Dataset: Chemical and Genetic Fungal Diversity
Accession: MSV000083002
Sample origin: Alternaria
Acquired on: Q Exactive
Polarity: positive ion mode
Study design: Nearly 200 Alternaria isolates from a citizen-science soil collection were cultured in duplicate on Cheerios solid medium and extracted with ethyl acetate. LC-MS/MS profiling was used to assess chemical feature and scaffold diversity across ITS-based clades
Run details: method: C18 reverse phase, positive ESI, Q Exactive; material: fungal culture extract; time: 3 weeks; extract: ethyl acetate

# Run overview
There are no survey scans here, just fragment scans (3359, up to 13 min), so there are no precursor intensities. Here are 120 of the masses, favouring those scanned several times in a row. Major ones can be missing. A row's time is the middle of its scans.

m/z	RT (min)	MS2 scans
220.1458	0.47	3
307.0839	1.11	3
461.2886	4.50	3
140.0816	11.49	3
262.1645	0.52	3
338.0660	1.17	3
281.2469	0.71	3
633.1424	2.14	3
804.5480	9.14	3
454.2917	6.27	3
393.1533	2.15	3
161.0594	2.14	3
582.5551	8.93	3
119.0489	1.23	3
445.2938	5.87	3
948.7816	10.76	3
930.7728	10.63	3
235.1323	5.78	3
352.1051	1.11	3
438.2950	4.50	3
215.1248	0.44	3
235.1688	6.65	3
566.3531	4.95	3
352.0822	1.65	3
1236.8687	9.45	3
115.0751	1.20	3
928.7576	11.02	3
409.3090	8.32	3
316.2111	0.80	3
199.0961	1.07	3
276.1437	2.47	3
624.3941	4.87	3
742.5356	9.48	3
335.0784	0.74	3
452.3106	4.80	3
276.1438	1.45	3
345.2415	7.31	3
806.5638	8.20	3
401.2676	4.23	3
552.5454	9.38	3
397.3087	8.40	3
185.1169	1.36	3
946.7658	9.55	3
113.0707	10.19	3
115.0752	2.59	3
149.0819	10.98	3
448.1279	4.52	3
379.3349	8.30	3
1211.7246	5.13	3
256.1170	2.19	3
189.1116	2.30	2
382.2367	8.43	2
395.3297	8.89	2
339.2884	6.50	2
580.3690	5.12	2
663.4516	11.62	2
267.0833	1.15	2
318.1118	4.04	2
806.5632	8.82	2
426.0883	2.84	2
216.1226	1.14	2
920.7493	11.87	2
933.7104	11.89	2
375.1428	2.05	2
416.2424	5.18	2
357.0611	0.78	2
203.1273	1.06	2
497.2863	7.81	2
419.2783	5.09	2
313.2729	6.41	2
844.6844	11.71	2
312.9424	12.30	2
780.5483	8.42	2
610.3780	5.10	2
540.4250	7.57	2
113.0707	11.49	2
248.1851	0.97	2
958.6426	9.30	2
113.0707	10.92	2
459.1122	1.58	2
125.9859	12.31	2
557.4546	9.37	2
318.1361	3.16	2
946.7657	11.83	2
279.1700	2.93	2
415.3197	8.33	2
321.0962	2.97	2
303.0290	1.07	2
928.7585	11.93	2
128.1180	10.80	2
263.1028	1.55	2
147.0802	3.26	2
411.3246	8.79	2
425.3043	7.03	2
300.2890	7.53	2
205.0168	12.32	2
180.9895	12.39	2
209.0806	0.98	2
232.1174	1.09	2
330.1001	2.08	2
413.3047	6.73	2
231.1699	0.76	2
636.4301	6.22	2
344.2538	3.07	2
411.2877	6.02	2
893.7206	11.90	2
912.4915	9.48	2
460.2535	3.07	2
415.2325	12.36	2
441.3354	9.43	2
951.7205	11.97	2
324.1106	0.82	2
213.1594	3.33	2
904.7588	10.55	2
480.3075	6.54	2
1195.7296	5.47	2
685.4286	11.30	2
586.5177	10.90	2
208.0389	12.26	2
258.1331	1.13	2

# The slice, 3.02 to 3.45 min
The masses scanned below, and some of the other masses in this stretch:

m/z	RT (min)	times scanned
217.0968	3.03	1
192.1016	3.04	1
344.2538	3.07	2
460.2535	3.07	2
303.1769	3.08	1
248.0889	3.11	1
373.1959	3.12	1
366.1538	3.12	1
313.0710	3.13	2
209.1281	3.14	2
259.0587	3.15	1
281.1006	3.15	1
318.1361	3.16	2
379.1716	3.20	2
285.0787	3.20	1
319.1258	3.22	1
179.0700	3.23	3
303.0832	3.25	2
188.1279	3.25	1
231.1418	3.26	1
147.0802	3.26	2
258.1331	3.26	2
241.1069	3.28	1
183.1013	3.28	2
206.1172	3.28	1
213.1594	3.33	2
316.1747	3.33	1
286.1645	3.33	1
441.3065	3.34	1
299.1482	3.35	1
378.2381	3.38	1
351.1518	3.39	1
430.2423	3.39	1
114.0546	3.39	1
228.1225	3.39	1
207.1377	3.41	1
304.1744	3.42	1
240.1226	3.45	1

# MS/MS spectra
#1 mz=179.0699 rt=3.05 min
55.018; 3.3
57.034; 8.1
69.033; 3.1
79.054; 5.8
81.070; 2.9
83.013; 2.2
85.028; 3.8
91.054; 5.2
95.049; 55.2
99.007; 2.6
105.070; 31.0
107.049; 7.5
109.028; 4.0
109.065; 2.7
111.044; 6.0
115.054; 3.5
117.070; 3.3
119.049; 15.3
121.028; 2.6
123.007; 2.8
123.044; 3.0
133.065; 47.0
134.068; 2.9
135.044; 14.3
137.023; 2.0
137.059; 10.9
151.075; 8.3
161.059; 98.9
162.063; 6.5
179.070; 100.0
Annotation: The ion is C10H11O3+.
Peak formulas, by exact mass:
- 179.070 precursor
- 161.059 C10H9O2+ (H2O lost)
- 151.075 C9H11O2+ (CO lost)
- 137.059 C8H9O2+ (C2H2O lost)
- 135.044 C8H7O2+ (C2H4O lost)
- 133.065 C9H9O+ (CH2O2 lost)
- 119.049 C8H7O+ (C2H4O2 lost)
- 111.044 C6H7O2+ (C4H4O lost)
- 109.028 C6H5O2+ (C4H6O lost)
- 107.049 C7H7O+ (C3H4O2 lost)
- 105.070 C8H9+ (C2H2O3 lost)
- 95.049 C6H7O+ (C4H4O2 lost)
- 91.054 C7H7+ (C3H4O3 lost)
- 79.054 C6H7+
- 57.034 C3H5O+

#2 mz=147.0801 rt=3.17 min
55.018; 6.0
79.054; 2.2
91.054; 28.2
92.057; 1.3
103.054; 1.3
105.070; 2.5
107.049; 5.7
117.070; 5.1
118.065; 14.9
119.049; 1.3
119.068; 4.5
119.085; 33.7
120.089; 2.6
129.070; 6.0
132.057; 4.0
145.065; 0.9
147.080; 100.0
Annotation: The ion is C10H11O+.
Peak formulas, by exact mass:
- 147.080 precursor
- 132.057 C9H8O+•
- 129.070 C10H9+ (H2O lost)
- 119.085 C9H11+ (CO lost)
- 117.070 C9H9+ (CH2O lost)
- 107.049 C7H7O+ (C3H4 lost)
- 105.070 C8H9+ (C2H2O lost)
- 91.054 C7H7+ (C3H4O lost)
- 79.054 C6H7+ (C4H4O lost)
- 55.018 C3H3O+ (C7H8 lost)

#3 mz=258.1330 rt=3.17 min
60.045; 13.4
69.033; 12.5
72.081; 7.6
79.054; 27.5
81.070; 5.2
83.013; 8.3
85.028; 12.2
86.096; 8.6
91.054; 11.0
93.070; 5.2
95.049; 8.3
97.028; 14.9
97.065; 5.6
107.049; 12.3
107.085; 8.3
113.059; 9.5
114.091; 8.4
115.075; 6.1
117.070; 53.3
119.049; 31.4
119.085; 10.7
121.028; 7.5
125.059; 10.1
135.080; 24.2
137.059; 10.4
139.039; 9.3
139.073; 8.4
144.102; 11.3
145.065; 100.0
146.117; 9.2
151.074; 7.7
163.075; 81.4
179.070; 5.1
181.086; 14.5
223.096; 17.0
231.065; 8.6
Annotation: Likely formula C12H16O5 ([M+NH4]+, ion C12H20NO5+).
Peak formulas, by exact mass:
- 223.096 C12H15O4+ (H2O + NH3 lost)
- 181.086 C10H13O3+ (C2H7NO2 lost)
- 179.070 C10H11O3+
- 163.075 C10H11O2+
- 145.065 C10H9O+
- 139.039 C7H7O3+
- 137.059 C8H9O2+
- 135.080 C9H11O+
- 125.059 C7H9O2+
- 121.028 C7H5O2+
- 119.085 C9H11+
- 119.049 C8H7O+
- 117.070 C9H9+
- 115.075 C6H11O2+
- 113.059 C6H9O2+
- 107.085 C8H11+
- 107.049 C7H7O+
- 97.065 C6H9O+
- 97.028 C5H5O2+
- 95.049 C6H7O+
- 93.070 C7H9+
- 91.054 C7H7+
- 85.028 C4H5O2+
- 83.013 C4H3O2+
- 81.070 C6H9+
- 79.054 C6H7+
- 69.033 C4H5O+

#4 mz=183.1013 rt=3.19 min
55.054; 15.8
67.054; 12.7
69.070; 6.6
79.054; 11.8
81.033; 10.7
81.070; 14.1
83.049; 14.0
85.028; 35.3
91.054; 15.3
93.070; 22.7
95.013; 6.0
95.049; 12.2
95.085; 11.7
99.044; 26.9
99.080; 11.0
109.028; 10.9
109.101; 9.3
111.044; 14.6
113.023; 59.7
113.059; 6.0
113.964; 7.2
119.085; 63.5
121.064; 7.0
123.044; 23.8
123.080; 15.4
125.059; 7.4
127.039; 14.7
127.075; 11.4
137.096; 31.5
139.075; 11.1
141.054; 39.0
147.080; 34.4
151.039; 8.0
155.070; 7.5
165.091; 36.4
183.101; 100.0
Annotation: The ion is C10H15O3+.
Peak formulas, by exact mass:
- 183.101 precursor
- 165.091 C10H13O2+ (H2O lost)
- 155.070 C8H11O3+ (C2H4 lost)
- 147.080 C10H11O+ (2 H2O lost)
- 141.054 C7H9O3+ (C3H6 lost)
- 139.075 C8H11O2+ (C2H4O lost)
- 137.096 C9H13O+ (CH2O2 lost)
- 127.075 C7H11O2+ (C3H4O lost)
- 127.039 C6H7O3+ (C4H8 lost)
- 125.059 C7H9O2+ (C3H6O lost)
- 123.080 C8H11O+ (C2H4O2 lost)
- 123.044 C7H7O2+ (C3H8O lost)
- 121.064 C8H9O+ (C2H6O2 lost)
- 119.085 C9H11+ (CH2O2 + H2O lost)
- 113.059 C6H9O2+ (C4H6O lost)
- 113.023 C5H5O3+ (C5H10 lost)
- 111.044 C6H7O2+ (C4H8O lost)
- 109.101 C8H13+ (C2H2O3 lost)
- 109.028 C6H5O2+ (C4H10O lost)
- 99.080 C6H11O+ (C4H4O2 lost)
- 99.044 C5H7O2+ (C5H8O lost)
- 95.085 C7H11+ (C3H4O3 lost)
- 95.049 C6H7O+ (C4H8O2 lost)
- 95.013 C5H3O2+ (C5H12O lost)
- 93.070 C7H9+ (C3H6O3 lost)
- 91.054 C7H7+ (C3H8O3 lost)
- 85.028 C4H5O2+ (C6H10O lost)
- 83.049 C5H7O+
- 81.070 C6H9+
- 81.033 C5H5O+
- 79.054 C6H7+
- 69.070 C5H9+
- 67.054 C5H7+
- 55.054 C4H7+

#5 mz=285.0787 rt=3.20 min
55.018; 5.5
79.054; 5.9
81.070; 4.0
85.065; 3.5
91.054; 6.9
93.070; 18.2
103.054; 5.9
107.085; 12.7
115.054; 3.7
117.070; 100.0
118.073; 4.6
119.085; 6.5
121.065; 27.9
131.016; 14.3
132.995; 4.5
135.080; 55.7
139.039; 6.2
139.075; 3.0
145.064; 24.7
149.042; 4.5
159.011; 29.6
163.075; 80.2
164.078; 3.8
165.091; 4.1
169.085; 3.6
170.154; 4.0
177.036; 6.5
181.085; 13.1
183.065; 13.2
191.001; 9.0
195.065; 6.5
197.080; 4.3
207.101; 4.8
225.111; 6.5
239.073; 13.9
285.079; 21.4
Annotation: The ion is C13H17O5S+.
Peak formulas, by exact mass:
- 285.079 precursor
- 239.073 C12H15O3S+ (CH2O2 lost)
- 225.111 C12H17O4+ (COS lost)
- 207.101 C12H15O3+ (CH2O2S lost)
- 197.080 C10H13O4+ (C3H4OS lost)
- 195.065 C10H11O4+ (C3H6OS lost)
- 191.001 C6H7O5S+ (C7H10 lost)
- 183.065 C9H11O4+
- 181.085 C10H13O3+
- 177.036 C10H9OS+
- 165.091 C10H13O2+
- 163.075 C10H11O2+
- 159.011 C6H7O3S+
- 149.042 C9H9S+
- 145.064 C10H9O+
- 139.039 C7H7O3+
- 135.080 C9H11O+
- 132.995 C4H5O3S+
- 131.016 C5H7O2S+
- 121.065 C8H9O+
- 119.085 C9H11+
- 117.070 C9H9+
- 107.085 C8H11+
- 103.054 C8H7+
- 93.070 C7H9+
- 91.054 C7H7+
- 79.054 C6H7+
- 55.018 C3H3O+

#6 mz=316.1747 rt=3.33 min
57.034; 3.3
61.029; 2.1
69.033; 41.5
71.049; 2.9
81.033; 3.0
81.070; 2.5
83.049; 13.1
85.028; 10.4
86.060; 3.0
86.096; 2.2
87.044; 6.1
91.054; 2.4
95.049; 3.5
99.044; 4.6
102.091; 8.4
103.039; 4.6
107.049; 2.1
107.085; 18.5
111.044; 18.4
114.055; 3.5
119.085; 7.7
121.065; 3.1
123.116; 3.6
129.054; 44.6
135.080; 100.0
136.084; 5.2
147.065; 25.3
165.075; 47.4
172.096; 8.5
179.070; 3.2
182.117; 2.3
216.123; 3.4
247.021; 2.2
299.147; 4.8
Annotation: The ion is C15H26NO6+.
Peak formulas, by exact mass:
- 172.096 C8H14NO3+
- 165.075 C6H13O5+
- 147.065 C6H11O4+
- 135.080 C9H11O+
- 129.054 C6H9O3+
- 119.085 C9H11+
- 111.044 C6H7O2+
- 107.085 C8H11+
- 103.039 C4H7O3+
- 99.044 C5H7O2+
- 87.044 C4H7O2+
- 85.028 C4H5O2+
- 83.049 C5H7O+
- 69.033 C4H5O+

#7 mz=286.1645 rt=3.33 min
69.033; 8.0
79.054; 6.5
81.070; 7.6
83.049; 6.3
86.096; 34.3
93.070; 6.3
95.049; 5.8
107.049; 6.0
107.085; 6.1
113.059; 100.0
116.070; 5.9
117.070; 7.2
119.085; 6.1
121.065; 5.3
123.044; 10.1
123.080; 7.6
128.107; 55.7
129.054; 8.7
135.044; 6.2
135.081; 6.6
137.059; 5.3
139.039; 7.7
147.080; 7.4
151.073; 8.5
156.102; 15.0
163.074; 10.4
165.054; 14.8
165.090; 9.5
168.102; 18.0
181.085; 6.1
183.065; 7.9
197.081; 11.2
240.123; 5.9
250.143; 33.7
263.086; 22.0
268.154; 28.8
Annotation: Likely formula C14H23NO5 ([M+H]+, ion C14H24NO5+).
Peak formulas, by exact mass:
- 268.154 C14H22NO4+ (H2O lost)
- 250.143 C14H20NO3+ (2 H2O lost)
- 240.123 C12H18NO4+ (C2H6O lost)
- 197.081 C10H13O4+ (C4H11NO lost)
- 183.065 C9H11O4+
- 181.085 C10H13O3+
- 168.102 C9H14NO2+
- 165.090 C10H13O2+
- 156.102 C8H14NO2+
- 147.080 C10H11O+
- 139.039 C7H7O3+
- 137.059 C8H9O2+
- 135.081 C9H11O+
- 135.044 C8H7O2+
- 129.054 C6H9O3+
- 128.107 C7H14NO+
- 123.080 C8H11O+
- 123.044 C7H7O2+
- 121.065 C8H9O+
- 119.085 C9H11+
- 117.070 C9H9+
- 116.070 C5H10NO2+
- 113.059 C6H9O2+
- 107.085 C8H11+
- 107.049 C7H7O+
- 95.049 C6H7O+
- 93.070 C7H9+
- 86.096 C5H12N+
- 83.049 C5H7O+
- 81.070 C6H9+
- 79.054 C6H7+
- 69.033 C4H5O+

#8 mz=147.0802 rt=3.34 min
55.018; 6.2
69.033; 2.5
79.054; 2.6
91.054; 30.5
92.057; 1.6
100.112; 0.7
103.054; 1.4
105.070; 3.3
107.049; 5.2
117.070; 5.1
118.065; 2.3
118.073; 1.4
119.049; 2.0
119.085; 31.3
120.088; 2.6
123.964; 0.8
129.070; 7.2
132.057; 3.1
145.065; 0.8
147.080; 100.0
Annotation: The ion is C10H11O+.
Peak formulas, by exact mass:
- 147.080 precursor
- 132.057 C9H8O+•
- 129.070 C10H9+ (H2O lost)
- 119.085 C9H11+ (CO lost)
- 119.049 C8H7O+ (C2H4 lost)
- 117.070 C9H9+ (CH2O lost)
- 107.049 C7H7O+ (C3H4 lost)
- 105.070 C8H9+ (C2H2O lost)
- 103.054 C8H7+ (C2H4O lost)
- 91.054 C7H7+ (C3H4O lost)
- 79.054 C6H7+ (C4H4O lost)
- 69.033 C4H5O+ (C6H6 lost)
- 55.018 C3H3O+ (C7H8 lost)

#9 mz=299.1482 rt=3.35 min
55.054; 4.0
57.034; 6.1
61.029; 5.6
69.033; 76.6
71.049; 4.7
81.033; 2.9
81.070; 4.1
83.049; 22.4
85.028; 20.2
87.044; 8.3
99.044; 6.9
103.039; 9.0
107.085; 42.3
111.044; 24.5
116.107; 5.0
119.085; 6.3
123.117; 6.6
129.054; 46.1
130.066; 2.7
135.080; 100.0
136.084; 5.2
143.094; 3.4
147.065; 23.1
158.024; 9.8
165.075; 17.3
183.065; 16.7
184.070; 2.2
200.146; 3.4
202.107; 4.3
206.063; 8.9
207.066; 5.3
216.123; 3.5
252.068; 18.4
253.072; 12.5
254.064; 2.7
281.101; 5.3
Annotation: Likely formula C15H22O6 ([M+H]+, ion C15H23O6+).
Peak formulas, by exact mass:
- 183.065 C9H11O4+
- 165.075 C6H13O5+
- 147.065 C6H11O4+
- 135.080 C9H11O+
- 129.054 C6H9O3+
- 123.117 C9H15+
- 119.085 C9H11+
- 111.044 C6H7O2+
- 107.085 C8H11+
- 103.039 C4H7O3+
- 99.044 C5H7O2+
- 87.044 C4H7O2+
- 85.028 C4H5O2+
- 83.049 C5H7O+
- 81.070 C6H9+
- 71.049 C4H7O+
- 69.033 C4H5O+
- 61.029 C2H5O2+
- 57.034 C3H5O+
- 55.054 C4H7+
Ranked candidates for C15H22O6 [M+H]+:
- Cc1ccc(C2OCC(O)C(C(O)C(O)CO)O2)cc1C: 0.14
- Cc1ccc(C2OC(CO)C(O)C(C(O)CO)O2)cc1C: 0.11
- Cc1ccc(C2OCC(O)C(C(O)C(O)CO)O2)c(C)c1: 0.05
- not listed: 0.70

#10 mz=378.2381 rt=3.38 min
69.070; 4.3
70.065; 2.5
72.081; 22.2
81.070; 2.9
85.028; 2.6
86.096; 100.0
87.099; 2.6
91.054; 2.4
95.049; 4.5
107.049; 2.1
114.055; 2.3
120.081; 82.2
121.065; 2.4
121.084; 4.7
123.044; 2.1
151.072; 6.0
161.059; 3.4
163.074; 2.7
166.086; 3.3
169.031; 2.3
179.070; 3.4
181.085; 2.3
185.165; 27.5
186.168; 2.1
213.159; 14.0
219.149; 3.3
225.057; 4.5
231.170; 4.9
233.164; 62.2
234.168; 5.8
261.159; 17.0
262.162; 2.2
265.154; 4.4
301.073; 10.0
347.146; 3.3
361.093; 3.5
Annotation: Likely formula C20H31N3O4 ([M+H]+, ion C20H32N3O4+).
Peak formulas, by exact mass:
- 265.154 C14H21N2O3+
- 261.159 C15H21N2O2+
- 233.164 C14H21N2O+
- 231.170 C11H23N2O3+
- 213.159 C11H21N2O2+
- 185.165 C10H21N2O+
- 120.081 C8H10N+
- 95.049 C6H7O+
- 86.096 C5H12N+
- 72.081 C4H10N+
- 69.070 C5H9+
Ranked candidates for C20H31N3O4 [M+H]+:
- Ile-Phe-Val, CCC(C)C(N)C(=O)NC(Cc1ccccc1)C(=O)NC(C(=O)O)C(C)C: 0.23
- Leu-Phe-Val, CC(C)CC(N)C(=O)NC(Cc1ccccc1)C(=O)NC(C(=O)O)C(C)C: 0.05
- Leu-Val-Phe, CC(C)CC(N)C(=O)NC(C(=O)NC(Cc1ccccc1)C(=O)O)C(C)C: 0.04
- not listed: 0.68

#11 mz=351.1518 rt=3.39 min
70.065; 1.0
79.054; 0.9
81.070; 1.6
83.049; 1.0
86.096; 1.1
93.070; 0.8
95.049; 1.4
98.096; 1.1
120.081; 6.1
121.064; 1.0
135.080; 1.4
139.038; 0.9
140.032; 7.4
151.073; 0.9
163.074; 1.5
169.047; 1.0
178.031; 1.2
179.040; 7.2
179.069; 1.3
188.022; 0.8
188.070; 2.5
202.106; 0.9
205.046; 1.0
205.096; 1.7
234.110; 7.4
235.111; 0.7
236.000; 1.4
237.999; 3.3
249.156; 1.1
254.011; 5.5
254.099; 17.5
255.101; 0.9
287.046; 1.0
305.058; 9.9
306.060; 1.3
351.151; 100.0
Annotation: Likely formula C15H24N2O6 ([M+Na]+, ion C15H24N2NaO6+).
Peak formulas, by exact mass:
- 351.151 precursor
- 254.099 C10H17NNaO5+ (C5H7NO lost)
- 249.156 C12H22N2NaO2+
- 234.110 C11H17NNaO3+
- 205.096 C11H13N2O2+
- 202.106 C9H16NO4+
- 188.070 C11H10NO2+
- 178.031 C3H9NNaO6+
- 169.047 C6H10NaO4+
- 163.074 C10H11O2+
- 151.073 C7H12NaO2+
- 140.032 C4H7NNaO3+
- 139.038 C7H7O3+
- 135.080 C9H11O+
- 121.064 C8H9O+
- 120.081 C8H10N+
- 98.096 C6H12N+
- 95.049 C6H7O+
- 93.070 C7H9+
- 86.096 C5H12N+
- 83.049 C5H7O+
- 81.070 C6H9+
- 79.054 C6H7+
- 70.065 C4H8N+

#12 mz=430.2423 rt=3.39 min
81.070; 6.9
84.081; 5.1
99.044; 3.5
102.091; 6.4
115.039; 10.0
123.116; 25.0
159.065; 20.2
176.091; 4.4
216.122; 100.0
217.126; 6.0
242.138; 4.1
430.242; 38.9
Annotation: The ion is C21H36NO8+.
Peak formulas, by exact mass:
- 430.242 precursor
- 242.138 C12H20NO4+
- 216.122 C10H18NO4+
- 176.091 C7H14NO4+
- 159.065 C7H11O4+
- 123.116 C9H15+
- 115.039 C5H7O3+
- 102.091 C5H12NO+
- 84.081 C5H10N+
- 81.070 C6H9+

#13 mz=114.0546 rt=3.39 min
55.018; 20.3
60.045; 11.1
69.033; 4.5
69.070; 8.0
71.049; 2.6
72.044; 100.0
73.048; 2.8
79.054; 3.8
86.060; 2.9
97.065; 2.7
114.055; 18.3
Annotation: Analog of 5,6-Dihydrouracil (O=C1CCNC(=O)N1); mass difference -0.9952, +CH -N. (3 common, 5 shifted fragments) So [M+H]+ of C5H7NO2. The formula is firmer than the structure.
Peak formulas, by exact mass:
- 114.055 precursor
- 86.060 C4H8NO+ (CO lost)
- 72.044 C3H6NO+ (C2H2O lost)
- 71.049 C4H7O+ (HNCO lost)
- 69.033 C4H5O+ (CH3NO lost)
- 60.045 C2H6NO+ (C3H2O lost)
- 55.018 C3H3O+ (C2H5NO lost)

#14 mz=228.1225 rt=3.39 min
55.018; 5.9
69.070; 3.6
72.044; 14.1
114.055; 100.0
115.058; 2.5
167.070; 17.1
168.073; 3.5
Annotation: The ion is C11H18NO4+.
Peak formulas, by exact mass:
- 167.070 C9H11O3+ (C2H7NO lost)
- 114.055 C5H8NO2+
- 72.044 C3H6NO+
- 55.018 C3H3O+

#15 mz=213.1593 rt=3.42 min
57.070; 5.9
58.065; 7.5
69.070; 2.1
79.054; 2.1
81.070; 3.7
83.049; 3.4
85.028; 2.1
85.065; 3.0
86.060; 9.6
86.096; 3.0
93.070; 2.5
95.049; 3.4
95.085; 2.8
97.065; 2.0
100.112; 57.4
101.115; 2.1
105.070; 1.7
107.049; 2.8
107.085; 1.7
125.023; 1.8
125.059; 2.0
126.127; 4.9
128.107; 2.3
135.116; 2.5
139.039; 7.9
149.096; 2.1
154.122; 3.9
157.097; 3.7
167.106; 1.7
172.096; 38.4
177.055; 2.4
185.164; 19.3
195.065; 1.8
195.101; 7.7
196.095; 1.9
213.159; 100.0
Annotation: Likely formula C11H20N2O2 ([M+H]+, ion C11H21N2O2+).
Peak formulas, by exact mass:
- 213.159 precursor
- 185.164 C10H21N2O+ (CO lost)
- 157.097 C7H13N2O2+ (C4H8 lost)
- 154.122 C9H16NO+ (C2H5NO lost)
- 135.116 C10H15+ (CH6N2O2 lost)
- 128.107 C7H14NO+ (C4H7NO lost)
- 126.127 C8H16N+ (C3H5NO2 lost)
- 107.049 C7H7O+
- 100.112 C6H14N+
- 95.085 C7H11+
- 95.049 C6H7O+
- 93.070 C7H9+
- 86.096 C5H12N+
- 86.060 C4H8NO+
- 85.065 C5H9O+
- 83.049 C5H7O+
- 81.070 C6H9+
- 58.065 C3H8N+
- 57.070 C4H9+

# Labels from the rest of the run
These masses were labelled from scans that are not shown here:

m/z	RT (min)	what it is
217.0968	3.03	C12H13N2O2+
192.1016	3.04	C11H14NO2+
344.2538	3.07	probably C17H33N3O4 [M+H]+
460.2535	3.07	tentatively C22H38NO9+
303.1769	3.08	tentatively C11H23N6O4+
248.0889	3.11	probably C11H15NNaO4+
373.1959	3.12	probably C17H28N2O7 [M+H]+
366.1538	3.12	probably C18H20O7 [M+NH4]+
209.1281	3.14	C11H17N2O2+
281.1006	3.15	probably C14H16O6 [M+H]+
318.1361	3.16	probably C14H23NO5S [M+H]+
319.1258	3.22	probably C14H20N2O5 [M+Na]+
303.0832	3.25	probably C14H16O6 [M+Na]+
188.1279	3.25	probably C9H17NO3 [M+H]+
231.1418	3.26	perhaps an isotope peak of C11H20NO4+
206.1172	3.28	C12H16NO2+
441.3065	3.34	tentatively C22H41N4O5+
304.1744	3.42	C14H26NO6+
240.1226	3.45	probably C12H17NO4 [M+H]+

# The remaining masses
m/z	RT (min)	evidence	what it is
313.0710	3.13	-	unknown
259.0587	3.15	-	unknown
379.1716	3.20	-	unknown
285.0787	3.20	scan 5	C13H17O5S+
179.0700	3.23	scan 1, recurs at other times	C10H11O3+ (perhaps background, or a peak's tail)
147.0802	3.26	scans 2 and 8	C10H11O+
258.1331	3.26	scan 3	probably C12H16O5 [M+NH4]+
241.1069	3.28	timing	probably [M+H]+ of the molecule that gives 258.1331 (C12H16O5)
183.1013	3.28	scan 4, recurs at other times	C10H15O3+ (perhaps background, or a peak's tail)
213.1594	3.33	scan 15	probably C11H20N2O2 [M+H]+
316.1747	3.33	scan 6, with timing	probably [M+NH4]+ of the molecule that gives 299.1482 (C15H22O6)
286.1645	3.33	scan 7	probably C14H23NO5 [M+H]+
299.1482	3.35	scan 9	probably C15H22O6 [M+H]+
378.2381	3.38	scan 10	probably C20H31N3O4 [M+H]+
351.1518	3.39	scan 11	probably C15H24N2O6 [M+Na]+
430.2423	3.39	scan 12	C21H36NO8+
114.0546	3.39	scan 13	probably C5H7NO2 [M+H]+
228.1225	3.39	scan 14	C11H18NO4+
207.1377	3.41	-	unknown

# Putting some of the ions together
- At 3.26 min, 2 masses probably come from one molecule, C12H16O5: 258.1331 [M+NH4]+ and 241.1069 [M+H]+.
- At 3.35 min, 2 masses probably come from one molecule, C15H22O6: 299.1482 [M+H]+ and 316.1747 [M+NH4]+.